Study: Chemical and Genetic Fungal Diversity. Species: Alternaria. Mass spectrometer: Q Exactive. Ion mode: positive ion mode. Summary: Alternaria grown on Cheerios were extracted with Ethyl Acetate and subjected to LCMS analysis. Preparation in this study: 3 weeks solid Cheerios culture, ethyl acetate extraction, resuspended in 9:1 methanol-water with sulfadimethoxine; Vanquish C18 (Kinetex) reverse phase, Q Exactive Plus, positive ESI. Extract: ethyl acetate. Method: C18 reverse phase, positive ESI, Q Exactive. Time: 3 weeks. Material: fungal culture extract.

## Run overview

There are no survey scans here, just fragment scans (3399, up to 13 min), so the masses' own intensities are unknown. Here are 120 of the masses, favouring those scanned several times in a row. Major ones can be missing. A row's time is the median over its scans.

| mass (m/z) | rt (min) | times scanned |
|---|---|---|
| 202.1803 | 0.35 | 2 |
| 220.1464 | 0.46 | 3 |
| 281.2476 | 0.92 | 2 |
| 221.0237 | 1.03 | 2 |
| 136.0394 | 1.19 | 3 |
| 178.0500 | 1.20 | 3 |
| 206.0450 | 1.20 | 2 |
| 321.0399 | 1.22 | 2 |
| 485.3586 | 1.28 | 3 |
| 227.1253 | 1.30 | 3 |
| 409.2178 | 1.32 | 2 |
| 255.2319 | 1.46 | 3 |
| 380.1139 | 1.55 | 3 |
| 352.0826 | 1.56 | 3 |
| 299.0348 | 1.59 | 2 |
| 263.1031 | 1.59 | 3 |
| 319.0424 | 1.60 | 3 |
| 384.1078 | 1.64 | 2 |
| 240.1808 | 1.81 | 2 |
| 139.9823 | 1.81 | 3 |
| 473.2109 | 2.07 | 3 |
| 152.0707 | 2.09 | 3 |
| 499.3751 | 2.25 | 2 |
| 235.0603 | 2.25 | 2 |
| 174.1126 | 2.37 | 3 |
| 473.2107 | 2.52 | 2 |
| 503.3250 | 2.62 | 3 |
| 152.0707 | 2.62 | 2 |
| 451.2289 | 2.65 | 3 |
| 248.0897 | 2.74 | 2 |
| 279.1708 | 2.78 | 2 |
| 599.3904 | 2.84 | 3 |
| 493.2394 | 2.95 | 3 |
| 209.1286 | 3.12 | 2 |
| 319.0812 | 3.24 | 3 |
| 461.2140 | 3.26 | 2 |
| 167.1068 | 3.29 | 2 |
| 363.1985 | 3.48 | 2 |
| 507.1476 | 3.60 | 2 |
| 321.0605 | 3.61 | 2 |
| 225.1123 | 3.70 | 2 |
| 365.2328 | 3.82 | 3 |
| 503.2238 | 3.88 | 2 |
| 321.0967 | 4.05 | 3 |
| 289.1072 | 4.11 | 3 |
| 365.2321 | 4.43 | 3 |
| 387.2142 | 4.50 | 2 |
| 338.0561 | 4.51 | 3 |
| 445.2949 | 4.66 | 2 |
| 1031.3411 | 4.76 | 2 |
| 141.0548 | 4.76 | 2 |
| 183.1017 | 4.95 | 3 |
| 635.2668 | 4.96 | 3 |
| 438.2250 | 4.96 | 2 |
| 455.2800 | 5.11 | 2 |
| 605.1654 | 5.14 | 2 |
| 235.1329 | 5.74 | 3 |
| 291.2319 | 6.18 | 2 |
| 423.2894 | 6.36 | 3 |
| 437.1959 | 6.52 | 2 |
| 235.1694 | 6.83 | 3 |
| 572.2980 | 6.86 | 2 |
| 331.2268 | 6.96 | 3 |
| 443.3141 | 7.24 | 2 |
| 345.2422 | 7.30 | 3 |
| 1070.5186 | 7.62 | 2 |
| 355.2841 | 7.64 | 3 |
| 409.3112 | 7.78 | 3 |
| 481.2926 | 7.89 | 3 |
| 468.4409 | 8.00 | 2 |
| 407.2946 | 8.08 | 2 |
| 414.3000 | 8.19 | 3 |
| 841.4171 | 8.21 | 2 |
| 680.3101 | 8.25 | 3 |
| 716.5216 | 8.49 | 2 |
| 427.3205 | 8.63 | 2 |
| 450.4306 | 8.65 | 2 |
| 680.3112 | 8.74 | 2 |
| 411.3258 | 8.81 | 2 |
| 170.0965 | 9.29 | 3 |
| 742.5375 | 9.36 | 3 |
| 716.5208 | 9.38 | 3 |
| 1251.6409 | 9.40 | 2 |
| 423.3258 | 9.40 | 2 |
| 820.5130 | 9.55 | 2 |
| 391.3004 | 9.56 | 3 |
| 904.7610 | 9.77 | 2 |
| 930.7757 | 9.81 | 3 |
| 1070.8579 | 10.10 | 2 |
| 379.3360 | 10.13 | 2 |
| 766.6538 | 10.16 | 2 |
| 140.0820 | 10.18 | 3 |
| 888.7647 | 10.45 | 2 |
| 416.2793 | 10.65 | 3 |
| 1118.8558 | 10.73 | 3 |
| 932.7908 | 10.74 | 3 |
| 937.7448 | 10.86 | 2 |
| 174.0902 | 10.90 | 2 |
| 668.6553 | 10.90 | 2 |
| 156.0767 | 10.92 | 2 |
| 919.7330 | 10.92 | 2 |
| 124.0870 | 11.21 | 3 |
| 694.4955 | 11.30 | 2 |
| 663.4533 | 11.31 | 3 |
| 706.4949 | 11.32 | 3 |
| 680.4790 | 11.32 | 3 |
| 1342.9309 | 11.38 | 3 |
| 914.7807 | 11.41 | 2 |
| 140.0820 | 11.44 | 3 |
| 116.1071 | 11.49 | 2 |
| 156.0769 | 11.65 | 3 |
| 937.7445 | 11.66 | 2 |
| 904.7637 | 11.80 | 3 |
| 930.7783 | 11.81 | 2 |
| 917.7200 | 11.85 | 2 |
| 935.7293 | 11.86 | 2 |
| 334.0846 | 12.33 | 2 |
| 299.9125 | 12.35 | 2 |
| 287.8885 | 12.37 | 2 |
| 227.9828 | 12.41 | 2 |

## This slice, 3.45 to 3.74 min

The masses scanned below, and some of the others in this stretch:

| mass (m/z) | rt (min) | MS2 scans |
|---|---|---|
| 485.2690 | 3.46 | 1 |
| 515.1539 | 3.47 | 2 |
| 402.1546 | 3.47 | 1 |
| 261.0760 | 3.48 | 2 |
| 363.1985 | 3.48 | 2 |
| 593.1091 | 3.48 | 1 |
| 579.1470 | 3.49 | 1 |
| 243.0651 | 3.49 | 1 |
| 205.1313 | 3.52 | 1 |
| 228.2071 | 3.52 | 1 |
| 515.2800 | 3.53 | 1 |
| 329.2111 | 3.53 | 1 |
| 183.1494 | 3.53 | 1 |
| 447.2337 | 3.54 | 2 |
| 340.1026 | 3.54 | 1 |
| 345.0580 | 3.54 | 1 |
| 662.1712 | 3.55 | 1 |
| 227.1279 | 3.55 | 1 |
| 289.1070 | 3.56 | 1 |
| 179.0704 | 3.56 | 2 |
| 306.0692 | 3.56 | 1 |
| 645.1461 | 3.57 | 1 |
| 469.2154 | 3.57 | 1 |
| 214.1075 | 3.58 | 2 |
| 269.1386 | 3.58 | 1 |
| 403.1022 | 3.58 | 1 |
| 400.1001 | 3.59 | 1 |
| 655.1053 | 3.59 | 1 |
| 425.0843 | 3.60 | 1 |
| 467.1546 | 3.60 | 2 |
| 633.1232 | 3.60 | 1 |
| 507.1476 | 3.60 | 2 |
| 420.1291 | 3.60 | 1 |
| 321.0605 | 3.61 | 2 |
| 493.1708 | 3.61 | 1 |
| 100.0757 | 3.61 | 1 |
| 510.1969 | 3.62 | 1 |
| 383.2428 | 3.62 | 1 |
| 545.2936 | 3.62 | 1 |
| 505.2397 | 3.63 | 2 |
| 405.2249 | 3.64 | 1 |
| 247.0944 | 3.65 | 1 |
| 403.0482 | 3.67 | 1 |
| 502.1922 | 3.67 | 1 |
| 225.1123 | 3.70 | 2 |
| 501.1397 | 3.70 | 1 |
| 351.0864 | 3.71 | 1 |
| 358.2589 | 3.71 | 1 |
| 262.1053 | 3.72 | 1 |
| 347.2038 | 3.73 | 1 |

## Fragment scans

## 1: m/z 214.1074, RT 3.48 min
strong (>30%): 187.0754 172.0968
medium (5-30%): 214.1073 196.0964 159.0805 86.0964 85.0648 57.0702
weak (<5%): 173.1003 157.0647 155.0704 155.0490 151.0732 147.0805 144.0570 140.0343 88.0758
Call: Ion C10H16NO4+, likely [M+H]+ of C10H15NO4; structure open.
Annotated peaks: 57.0702 C4H9+ loss of C6H7NO4; 85.0648 C5H9O+ loss of C5H7NO3; 86.0964 C5H12N+ loss of C5H4O4; 172.0968 C8H14NO3+ loss of C2H2O; 196.0964 C10H14NO3+ loss of H2O; 214.1073 C10H16NO4+ precursor

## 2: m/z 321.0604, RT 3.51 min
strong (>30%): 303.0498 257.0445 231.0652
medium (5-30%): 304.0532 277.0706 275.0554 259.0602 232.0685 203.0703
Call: Ion C15H13O8+, likely [M+H]+ of C15H12O8; structure open. Likely class: Benzene and substituted derivatives.
Annotated peaks: 203.0703 C12H11O3+ loss of C3H2O5; 231.0652 C13H11O4+ loss of C2H2O4; 257.0445 C14H9O5+ loss of CH2O2 + H2O; 259.0602 C14H11O5+ loss of CH2O3; 275.0554 C14H11O6+ loss of CH2O2; 277.0706 C14H13O6+ loss of CO2; 303.0498 C15H11O7+ loss of H2O

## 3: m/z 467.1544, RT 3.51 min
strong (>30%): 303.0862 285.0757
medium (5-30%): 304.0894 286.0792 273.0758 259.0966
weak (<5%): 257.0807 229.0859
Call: Ion C22H27O11+, likely [M+H]+ of C22H26O11; structure open. Likely class: Benzene and substituted derivatives.
Annotated peaks: 229.0859 C14H13O3+; 259.0966 C15H15O4+; 273.0758 C15H13O5+ loss of C7H14O6; 285.0757 C16H13O5+ loss of C6H14O6; 303.0862 C16H15O6+ loss of C6H12O5

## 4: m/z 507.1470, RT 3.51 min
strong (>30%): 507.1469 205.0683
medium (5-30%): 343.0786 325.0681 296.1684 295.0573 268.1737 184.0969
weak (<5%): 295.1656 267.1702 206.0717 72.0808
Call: Ion C22H28NaO12+, likely [M+Na]+ of C22H28O12; structure open.
Annotated peaks: 205.0683 C6H14NaO6+; 295.0573 C15H12NaO5+; 325.0681 C16H14NaO6+ loss of C6H14O6; 343.0786 C16H16NaO7+ loss of C6H12O5; 507.1469 C22H28NaO12+ precursor

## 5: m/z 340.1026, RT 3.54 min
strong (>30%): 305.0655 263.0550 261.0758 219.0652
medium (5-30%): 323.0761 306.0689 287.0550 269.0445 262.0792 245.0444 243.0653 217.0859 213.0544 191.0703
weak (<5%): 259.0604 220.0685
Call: Ion formula C15H18NO8+; adduct and structure open.
Annotated peaks: 191.0703 C11H11O3+ loss of C4H7NO5; 213.0544 C13H9O3+; 217.0859 C13H13O3+ loss of C2H5NO5; 219.0652 C12H11O4+ loss of C3H7NO4; 243.0653 C14H11O4+; 245.0444 C13H9O5+; 261.0758 C14H13O5+ loss of CH5NO3; 263.0550 C13H11O6+ loss of C2H7NO2; 269.0445 C15H9O5+; 287.0550 C15H11O6+ loss of 2 H2O + NH3; 305.0655 C15H13O7+ loss of H2O + NH3; 323.0761 C15H15O8+ loss of NH3

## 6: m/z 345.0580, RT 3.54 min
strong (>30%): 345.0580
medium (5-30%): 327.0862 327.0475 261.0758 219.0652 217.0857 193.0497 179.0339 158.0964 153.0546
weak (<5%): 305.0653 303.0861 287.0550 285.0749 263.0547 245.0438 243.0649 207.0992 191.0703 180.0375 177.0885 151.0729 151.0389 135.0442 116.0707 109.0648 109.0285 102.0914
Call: Tentative composition C15H14NaO8+.
Annotated peaks: 109.0285 C6H5O2+; 109.0648 C7H9O+; 135.0442 C8H7O2+; 151.0389 C8H7O3+ loss of C7H7NaO5; 153.0546 C8H9O3+ loss of C7H5NaO5; 179.0339 C9H7O4+ loss of C6H7NaO4; 191.0703 C11H11O3+ loss of C4H3NaO5; 193.0497 C10H9O4+ loss of C5H5NaO4; 217.0857 C13H13O3+ loss of C2HNaO5; 219.0652 C12H11O4+ loss of C3H3NaO4; 243.0649 C14H11O4+ loss of CH3NaO4; 245.0438 C13H9O5+ loss of C2H5NaO3; 261.0758 C14H13O5+ loss of CHNaO3; 263.0547 C13H11O6+ loss of C2H3NaO2; 287.0550 C15H11O6+; 305.0653 C15H13O7+ loss of HNaO; 327.0475 C15H12NaO7+ loss of H2O; 345.0580 C15H14NaO8+ precursor

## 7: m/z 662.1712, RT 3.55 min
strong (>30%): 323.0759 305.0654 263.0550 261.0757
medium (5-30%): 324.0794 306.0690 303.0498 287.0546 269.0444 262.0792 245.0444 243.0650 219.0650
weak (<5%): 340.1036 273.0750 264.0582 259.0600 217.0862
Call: Ion C30H32NO16+, likely [2M+NH4]+ of C15H14O8; structure open. This ion alone may not settle the call.
Annotated peaks: 219.0650 C12H11O4+; 243.0650 C14H11O4+; 245.0444 C13H9O5+; 261.0757 C14H13O5+; 263.0550 C13H11O6+; 269.0444 C15H9O5+; 287.0546 C15H11O6+; 303.0498 C15H11O7+; 305.0654 C15H13O7+; 323.0759 C15H15O8+

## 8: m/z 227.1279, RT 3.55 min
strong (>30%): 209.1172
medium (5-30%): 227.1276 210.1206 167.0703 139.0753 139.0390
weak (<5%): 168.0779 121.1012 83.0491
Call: Ion formula C12H19O4+; adduct and structure open. Likely class: Pyrans.
Annotated peaks: 139.0390 C7H7O3+ loss of C5H12O; 139.0753 C8H11O2+ loss of C4H8O2; 167.0703 C9H11O3+ loss of C3H8O; 209.1172 C12H17O3+ loss of H2O; 227.1276 C12H19O4+ precursor

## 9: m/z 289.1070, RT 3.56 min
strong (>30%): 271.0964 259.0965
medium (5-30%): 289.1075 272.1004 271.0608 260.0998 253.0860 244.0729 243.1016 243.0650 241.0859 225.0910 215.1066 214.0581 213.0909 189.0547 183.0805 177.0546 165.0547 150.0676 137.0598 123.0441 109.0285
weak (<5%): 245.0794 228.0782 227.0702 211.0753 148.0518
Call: Ion formula C16H17O5+; adduct and structure open.
Annotated peaks: 109.0285 C6H5O2+ loss of C10H12O3; 123.0441 C7H7O2+ loss of C9H10O3; 137.0598 C8H9O2+ loss of C8H8O3; 165.0547 C9H9O3+ loss of C7H8O2; 177.0546 C10H9O3+ loss of C6H8O2; 183.0805 C13H11O+ loss of C3H6O4; 189.0547 C11H9O3+ loss of C5H8O2; 211.0753 C14H11O2+ loss of C2H6O3; 213.0909 C14H13O2+ loss of C2H4O3; 215.1066 C14H15O2+ loss of C2H2O3; 225.0910 C15H13O2+ loss of CH2O2 + H2O; 227.0702 C14H11O3+ loss of C2H6O2; 241.0859 C15H13O3+ loss of CH4O2; 243.0650 C14H11O4+ loss of C2H6O; 243.1016 C15H15O3+ loss of CH2O2; 244.0729 C14H12O4+•; 253.0860 C16H13O3+ loss of 2 H2O; 259.0965 C15H15O4+ loss of CH2O; 271.0964 C16H15O4+ loss of H2O; 289.1075 C16H17O5+ precursor

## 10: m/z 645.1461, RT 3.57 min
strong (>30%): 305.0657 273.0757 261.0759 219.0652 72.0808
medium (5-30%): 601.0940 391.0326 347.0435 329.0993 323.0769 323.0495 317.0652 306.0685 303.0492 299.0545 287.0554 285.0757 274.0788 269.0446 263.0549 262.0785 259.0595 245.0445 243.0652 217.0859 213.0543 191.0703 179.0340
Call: Appears at about the same time as scan 7, and the two masses fit one molecule, C15H14O8, as [2M+NH4]+ there and [2M+H]+ here. That would make the ion C30H29O16+.
Annotated peaks: 179.0340 C9H7O4+; 191.0703 C11H11O3+; 213.0543 C13H9O3+; 217.0859 C13H13O3+; 219.0652 C12H11O4+; 243.0652 C14H11O4+; 245.0445 C13H9O5+; 259.0595 C14H11O5+; 261.0759 C14H13O5+; 263.0549 C13H11O6+; 269.0446 C15H9O5+; 273.0757 C15H13O5+; 285.0757 C16H13O5+; 287.0554 C15H11O6+; 299.0545 C16H11O6+; 303.0492 C15H11O7+; 305.0657 C15H13O7+; 317.0652 C16H13O7+; 323.0769 C15H15O8+

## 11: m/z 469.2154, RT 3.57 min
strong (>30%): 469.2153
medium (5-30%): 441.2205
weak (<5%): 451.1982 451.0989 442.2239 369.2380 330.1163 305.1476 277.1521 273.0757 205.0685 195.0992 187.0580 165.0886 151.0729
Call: Tentative composition C20H34N2NaO9+.
Annotated peaks: 151.0729 C7H12NaO2+; 187.0580 C6H12NaO5+; 205.0685 C6H14NaO6+; 277.1521 C13H22N2NaO3+ loss of C7H12O6; 330.1163 C12H21NNaO8+ loss of C8H13NO; 441.2205 C19H34N2NaO8+ loss of CO; 469.2153 C20H34N2NaO9+ precursor

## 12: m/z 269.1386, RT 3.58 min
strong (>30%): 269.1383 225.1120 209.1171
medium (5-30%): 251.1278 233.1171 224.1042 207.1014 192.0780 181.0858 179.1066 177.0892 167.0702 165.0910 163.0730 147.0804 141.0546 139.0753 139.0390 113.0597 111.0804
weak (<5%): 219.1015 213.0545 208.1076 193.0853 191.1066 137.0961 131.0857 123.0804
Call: Ion formula C14H21O5+; adduct and structure open.
Annotated peaks: 111.0804 C7H11O+ loss of C7H10O4; 113.0597 C6H9O2+ loss of C8H12O3; 123.0804 C8H11O+ loss of C6H10O4; 131.0857 C10H11+ loss of C4H10O5; 137.0961 C9H13O+ loss of C5H8O4; 139.0390 C7H7O3+ loss of C7H14O2; 139.0753 C8H11O2+ loss of C6H10O3; 141.0546 C7H9O3+ loss of C7H12O2; 147.0804 C10H11O+ loss of C4H10O4; 165.0910 C10H13O2+ loss of C4H8O3; 167.0702 C9H11O3+ loss of C5H10O2; 179.1066 C11H15O2+ loss of C3H6O3; 181.0858 C10H13O3+ loss of C4H8O2; 191.1066 C12H15O2+ loss of C2H6O3; 192.0780 C11H12O3+•; 193.0853 C11H13O3+ loss of C3H8O2; 207.1014 C12H15O3+ loss of C2H6O2; 209.1171 C12H17O3+ loss of C2H4O2; 219.1015 C13H15O3+; 224.1042 C12H16O4+•; 225.1120 C12H17O4+ loss of C2H4O; 233.1171 C14H17O3+ loss of 2 H2O; 251.1278 C14H19O4+ loss of H2O; 269.1383 C14H21O5+ precursor

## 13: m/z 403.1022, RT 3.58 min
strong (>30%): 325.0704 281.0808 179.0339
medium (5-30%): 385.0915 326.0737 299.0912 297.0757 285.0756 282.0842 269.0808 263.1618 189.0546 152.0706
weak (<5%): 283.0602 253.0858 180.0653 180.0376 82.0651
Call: Ion C20H19O9+, likely [M+H]+ of C20H18O9; structure open.
Annotated peaks: 179.0339 C9H7O4+; 189.0546 C11H9O3+; 269.0808 C16H13O4+ loss of C4H6O5; 281.0808 C17H13O4+ loss of C3H6O5; 285.0756 C16H13O5+ loss of C4H6O4; 297.0757 C17H13O5+ loss of C3H6O4; 299.0912 C17H15O5+ loss of C3H4O4; 325.0704 C18H13O6+ loss of C2H6O3; 385.0915 C20H17O8+ loss of H2O

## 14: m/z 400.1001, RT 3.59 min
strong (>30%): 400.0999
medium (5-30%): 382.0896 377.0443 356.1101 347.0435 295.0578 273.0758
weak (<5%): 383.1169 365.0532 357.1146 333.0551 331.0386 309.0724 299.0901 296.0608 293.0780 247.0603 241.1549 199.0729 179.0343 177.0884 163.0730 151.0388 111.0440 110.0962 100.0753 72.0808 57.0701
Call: Tentative composition C18H19NNaO8+.
Annotated peaks: 57.0701 C4H9+; 72.0808 C4H10N+; 100.0753 C5H10NO+; 110.0962 C7H12N+; 111.0440 C6H7O2+; 151.0388 C8H7O3+; 163.0730 C8H12NaO2+; 177.0884 C9H14NaO2+; 179.0343 C9H7O4+; 199.0729 C11H12NaO2+; 247.0603 C13H11O5+ loss of C5H8NNaO3; 273.0758 C15H13O5+ loss of C3H6NNaO3; 293.0780 C16H14NaO4+ loss of C2H5NO4; 295.0578 C15H12NaO5+ loss of C3H7NO3; 356.1101 C17H19NNaO6+ loss of CO2; 382.0896 C18H17NNaO7+ loss of H2O; 400.0999 C18H19NNaO8+ precursor

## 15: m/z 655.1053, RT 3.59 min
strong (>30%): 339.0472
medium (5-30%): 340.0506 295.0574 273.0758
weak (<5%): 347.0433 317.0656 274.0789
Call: Tentative composition C32H24NaO14+.
Annotated peaks: 273.0758 C15H13O5+; 295.0574 C15H12NaO5+; 339.0472 C16H12NaO7+

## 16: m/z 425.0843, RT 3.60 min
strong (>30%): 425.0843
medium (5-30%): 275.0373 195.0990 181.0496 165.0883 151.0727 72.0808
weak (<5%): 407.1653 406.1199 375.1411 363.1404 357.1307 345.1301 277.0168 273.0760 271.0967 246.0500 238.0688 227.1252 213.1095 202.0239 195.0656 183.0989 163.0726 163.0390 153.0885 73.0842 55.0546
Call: Elutes with scan 13, and the two masses fit one molecule, C20H18O9, as [M+H]+ there and [M+Na]+ here. The ion is then C20H18NaO9+.

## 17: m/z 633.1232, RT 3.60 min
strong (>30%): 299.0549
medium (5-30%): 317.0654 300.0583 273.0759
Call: Tentative composition C32H25O14+. This ion alone may not settle the call.
Annotated peaks: 273.0759 C15H13O5+; 299.0549 C16H11O6+; 317.0654 C16H13O7+

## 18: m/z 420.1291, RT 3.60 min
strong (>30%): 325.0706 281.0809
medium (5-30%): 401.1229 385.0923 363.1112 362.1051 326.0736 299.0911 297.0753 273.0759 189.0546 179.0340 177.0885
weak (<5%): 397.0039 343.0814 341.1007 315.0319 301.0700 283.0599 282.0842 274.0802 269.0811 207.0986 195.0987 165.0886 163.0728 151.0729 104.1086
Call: Appears at about the same time as scan 13, and together they fit one molecule, C20H18O9, as [M+H]+ there and [M+NH4]+ here. That would make the ion C20H22NO9+.
Annotated peaks: 179.0340 C9H7O4+; 189.0546 C11H9O3+; 273.0759 C15H13O5+ loss of C5H9NO4; 281.0809 C17H13O4+ loss of C3H9NO5; 297.0753 C17H13O5+ loss of C3H9NO4; 299.0911 C17H15O5+ loss of C3H7NO4; 325.0706 C18H13O6+; 385.0923 C20H17O8+ loss of H2O + NH3

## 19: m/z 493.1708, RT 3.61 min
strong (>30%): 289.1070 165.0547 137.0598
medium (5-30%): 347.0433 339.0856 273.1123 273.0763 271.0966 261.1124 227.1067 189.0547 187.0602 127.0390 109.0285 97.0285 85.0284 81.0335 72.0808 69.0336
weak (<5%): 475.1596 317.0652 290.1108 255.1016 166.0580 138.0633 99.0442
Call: Ion formula C24H29O11+; adduct and structure open.
Annotated peaks: 69.0336 C4H5O+; 81.0335 C5H5O+; 85.0284 C4H5O2+; 97.0285 C5H5O2+; 109.0285 C6H5O2+; 127.0390 C6H7O3+; 137.0598 C8H9O2+; 165.0547 C9H9O3+; 187.0602 C8H11O5+; 189.0547 C11H9O3+; 227.1067 C15H15O2+; 255.1016 C16H15O3+; 261.1124 C15H17O4+; 271.0966 C16H15O4+; 273.0763 C15H13O5+; 273.1123 C16H17O4+; 289.1070 C16H17O5+; 317.0652 C16H13O7+ loss of C8H16O4; 475.1596 C24H27O10+ loss of H2O

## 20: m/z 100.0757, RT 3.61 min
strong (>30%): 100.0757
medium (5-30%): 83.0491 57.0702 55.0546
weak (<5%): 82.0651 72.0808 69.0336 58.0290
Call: Ion formula C5H10NO+; adduct and structure open.
Annotated peaks: 55.0546 C4H7+ loss of CH3NO; 57.0702 C4H9+ loss of HNCO; 58.0290 C2H4NO+ loss of C3H6; 69.0336 C4H5O+ loss of CH5N; 72.0808 C4H10N+ loss of CO; 82.0651 C5H8N+ loss of H2O; 83.0491 C5H7O+ loss of NH3; 100.0757 C5H10NO+ precursor

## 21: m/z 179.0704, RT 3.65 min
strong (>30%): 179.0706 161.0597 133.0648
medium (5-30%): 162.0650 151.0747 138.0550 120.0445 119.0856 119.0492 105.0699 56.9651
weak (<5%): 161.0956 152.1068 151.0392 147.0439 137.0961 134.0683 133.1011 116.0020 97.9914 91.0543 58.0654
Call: Ion C10H11O3+, likely [M+H]+ of C10H10O3; structure open.
Annotated peaks: 105.0699 C8H9+ loss of C2H2O3; 119.0492 C8H7O+ loss of C2H4O2; 133.0648 C9H9O+ loss of CH2O2; 151.0747 C9H11O2+ loss of CO; 161.0597 C10H9O2+ loss of H2O; 179.0706 C10H11O3+ precursor

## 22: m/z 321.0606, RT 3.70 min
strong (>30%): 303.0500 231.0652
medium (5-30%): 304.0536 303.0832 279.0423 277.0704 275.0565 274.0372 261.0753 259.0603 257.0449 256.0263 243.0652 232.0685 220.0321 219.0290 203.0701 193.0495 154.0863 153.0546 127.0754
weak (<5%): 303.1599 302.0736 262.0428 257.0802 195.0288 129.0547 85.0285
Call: Ion C15H13O8+, likely [M+H]+ of C15H12O8; structure open. Likely class: Benzene and substituted derivatives.
Annotated peaks: 153.0546 C8H9O3+ loss of C7H4O5; 193.0495 C10H9O4+ loss of C5H4O4; 203.0701 C12H11O3+ loss of C3H2O5; 219.0290 C11H7O5+ loss of C4H6O3; 231.0652 C13H11O4+ loss of C2H2O4; 243.0652 C14H11O4+ loss of CH2O4; 257.0449 C14H9O5+ loss of CH2O2 + H2O; 259.0603 C14H11O5+ loss of CH2O3; 277.0704 C14H13O6+ loss of CO2; 303.0500 C15H11O7+ loss of H2O

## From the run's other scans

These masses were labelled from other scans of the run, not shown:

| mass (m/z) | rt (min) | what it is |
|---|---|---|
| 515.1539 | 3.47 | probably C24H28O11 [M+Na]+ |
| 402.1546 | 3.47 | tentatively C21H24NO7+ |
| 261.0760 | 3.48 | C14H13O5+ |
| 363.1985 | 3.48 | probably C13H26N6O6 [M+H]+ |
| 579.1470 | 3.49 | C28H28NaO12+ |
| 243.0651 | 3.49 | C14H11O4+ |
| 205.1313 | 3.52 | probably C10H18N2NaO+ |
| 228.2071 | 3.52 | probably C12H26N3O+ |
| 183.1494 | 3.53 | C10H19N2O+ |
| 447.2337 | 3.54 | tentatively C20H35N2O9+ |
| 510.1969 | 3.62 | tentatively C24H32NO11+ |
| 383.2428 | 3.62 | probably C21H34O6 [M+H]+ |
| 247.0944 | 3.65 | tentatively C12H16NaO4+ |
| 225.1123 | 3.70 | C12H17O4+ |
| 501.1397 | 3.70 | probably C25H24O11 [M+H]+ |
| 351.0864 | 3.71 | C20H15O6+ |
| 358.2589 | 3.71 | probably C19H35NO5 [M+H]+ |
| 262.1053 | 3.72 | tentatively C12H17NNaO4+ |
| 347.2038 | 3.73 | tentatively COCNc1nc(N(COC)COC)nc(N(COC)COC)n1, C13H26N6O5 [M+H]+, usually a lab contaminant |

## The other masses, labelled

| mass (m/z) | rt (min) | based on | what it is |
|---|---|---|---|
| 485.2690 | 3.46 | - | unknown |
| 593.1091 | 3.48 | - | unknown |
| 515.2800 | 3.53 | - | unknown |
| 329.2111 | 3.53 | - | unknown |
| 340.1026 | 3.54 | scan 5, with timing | probably [M+NH4]+ of the molecule that gives 662.1712 (C15H14O8) |
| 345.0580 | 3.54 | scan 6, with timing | probably [M+Na]+ of the molecule that gives 662.1712 (C15H14O8) |
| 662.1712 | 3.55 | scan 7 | probably C15H14O8 [2M+NH4]+ |
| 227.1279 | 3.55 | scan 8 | C12H19O4+ |
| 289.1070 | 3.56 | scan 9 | C16H17O5+ |
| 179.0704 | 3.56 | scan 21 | probably C10H10O3 [M+H]+ |
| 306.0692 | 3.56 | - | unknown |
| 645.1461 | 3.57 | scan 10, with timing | probably [2M+H]+ of the molecule that gives 662.1712 (C15H14O8) |
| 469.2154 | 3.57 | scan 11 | tentatively C20H34N2NaO9+ |
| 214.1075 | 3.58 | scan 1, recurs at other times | probably C10H15NO4 [M+H]+ (perhaps background, or a peak's tail) |
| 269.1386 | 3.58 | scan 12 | C14H21O5+ |
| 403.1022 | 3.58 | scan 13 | probably C20H18O9 [M+H]+ |
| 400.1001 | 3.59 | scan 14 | tentatively C18H19NNaO8+ |
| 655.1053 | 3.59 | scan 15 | tentatively C32H24NaO14+ |
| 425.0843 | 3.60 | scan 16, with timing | probably [M+Na]+ of the molecule that gives 403.1022 (C20H18O9) |
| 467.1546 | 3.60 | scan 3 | probably C22H26O11 [M+H]+ |
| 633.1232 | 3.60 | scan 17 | tentatively C32H25O14+ |
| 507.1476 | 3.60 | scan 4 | probably C22H28O12 [M+Na]+ |
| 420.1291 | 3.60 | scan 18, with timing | probably [M+NH4]+ of the molecule that gives 403.1022 (C20H18O9) |
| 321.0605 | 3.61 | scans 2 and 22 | probably C15H12O8 [M+H]+ |
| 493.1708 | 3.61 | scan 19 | C24H29O11+ |
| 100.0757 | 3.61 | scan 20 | C5H10NO+ |
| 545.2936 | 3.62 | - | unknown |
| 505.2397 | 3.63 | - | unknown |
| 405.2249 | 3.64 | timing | probably [M+Na]+ of the molecule that gives 383.2428 (C21H34O6) |
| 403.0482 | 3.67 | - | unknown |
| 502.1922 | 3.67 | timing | probably [M+NH4]+ of the molecule that gives 507.1476 (C22H28O12) |

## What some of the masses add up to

- At 3.55 min, 4 masses probably come from one molecule, C15H14O8: 662.1712 [2M+NH4]+, 345.0580 [M+Na]+, 340.1026 [M+NH4]+ and 645.1461 [2M+H]+.
- At 3.58 min, 3 masses probably come from one molecule, C20H18O9: 403.1022 [M+H]+, 425.0843 [M+Na]+ and 420.1291 [M+NH4]+.
- At 3.60 min, 2 masses probably come from one molecule, C22H28O12: 507.1476 [M+Na]+ and 502.1922 [M+NH4]+.
- At 3.62 min, 2 masses probably come from one molecule, C21H34O6: 383.2428 [M+H]+ and 405.2249 [M+Na]+.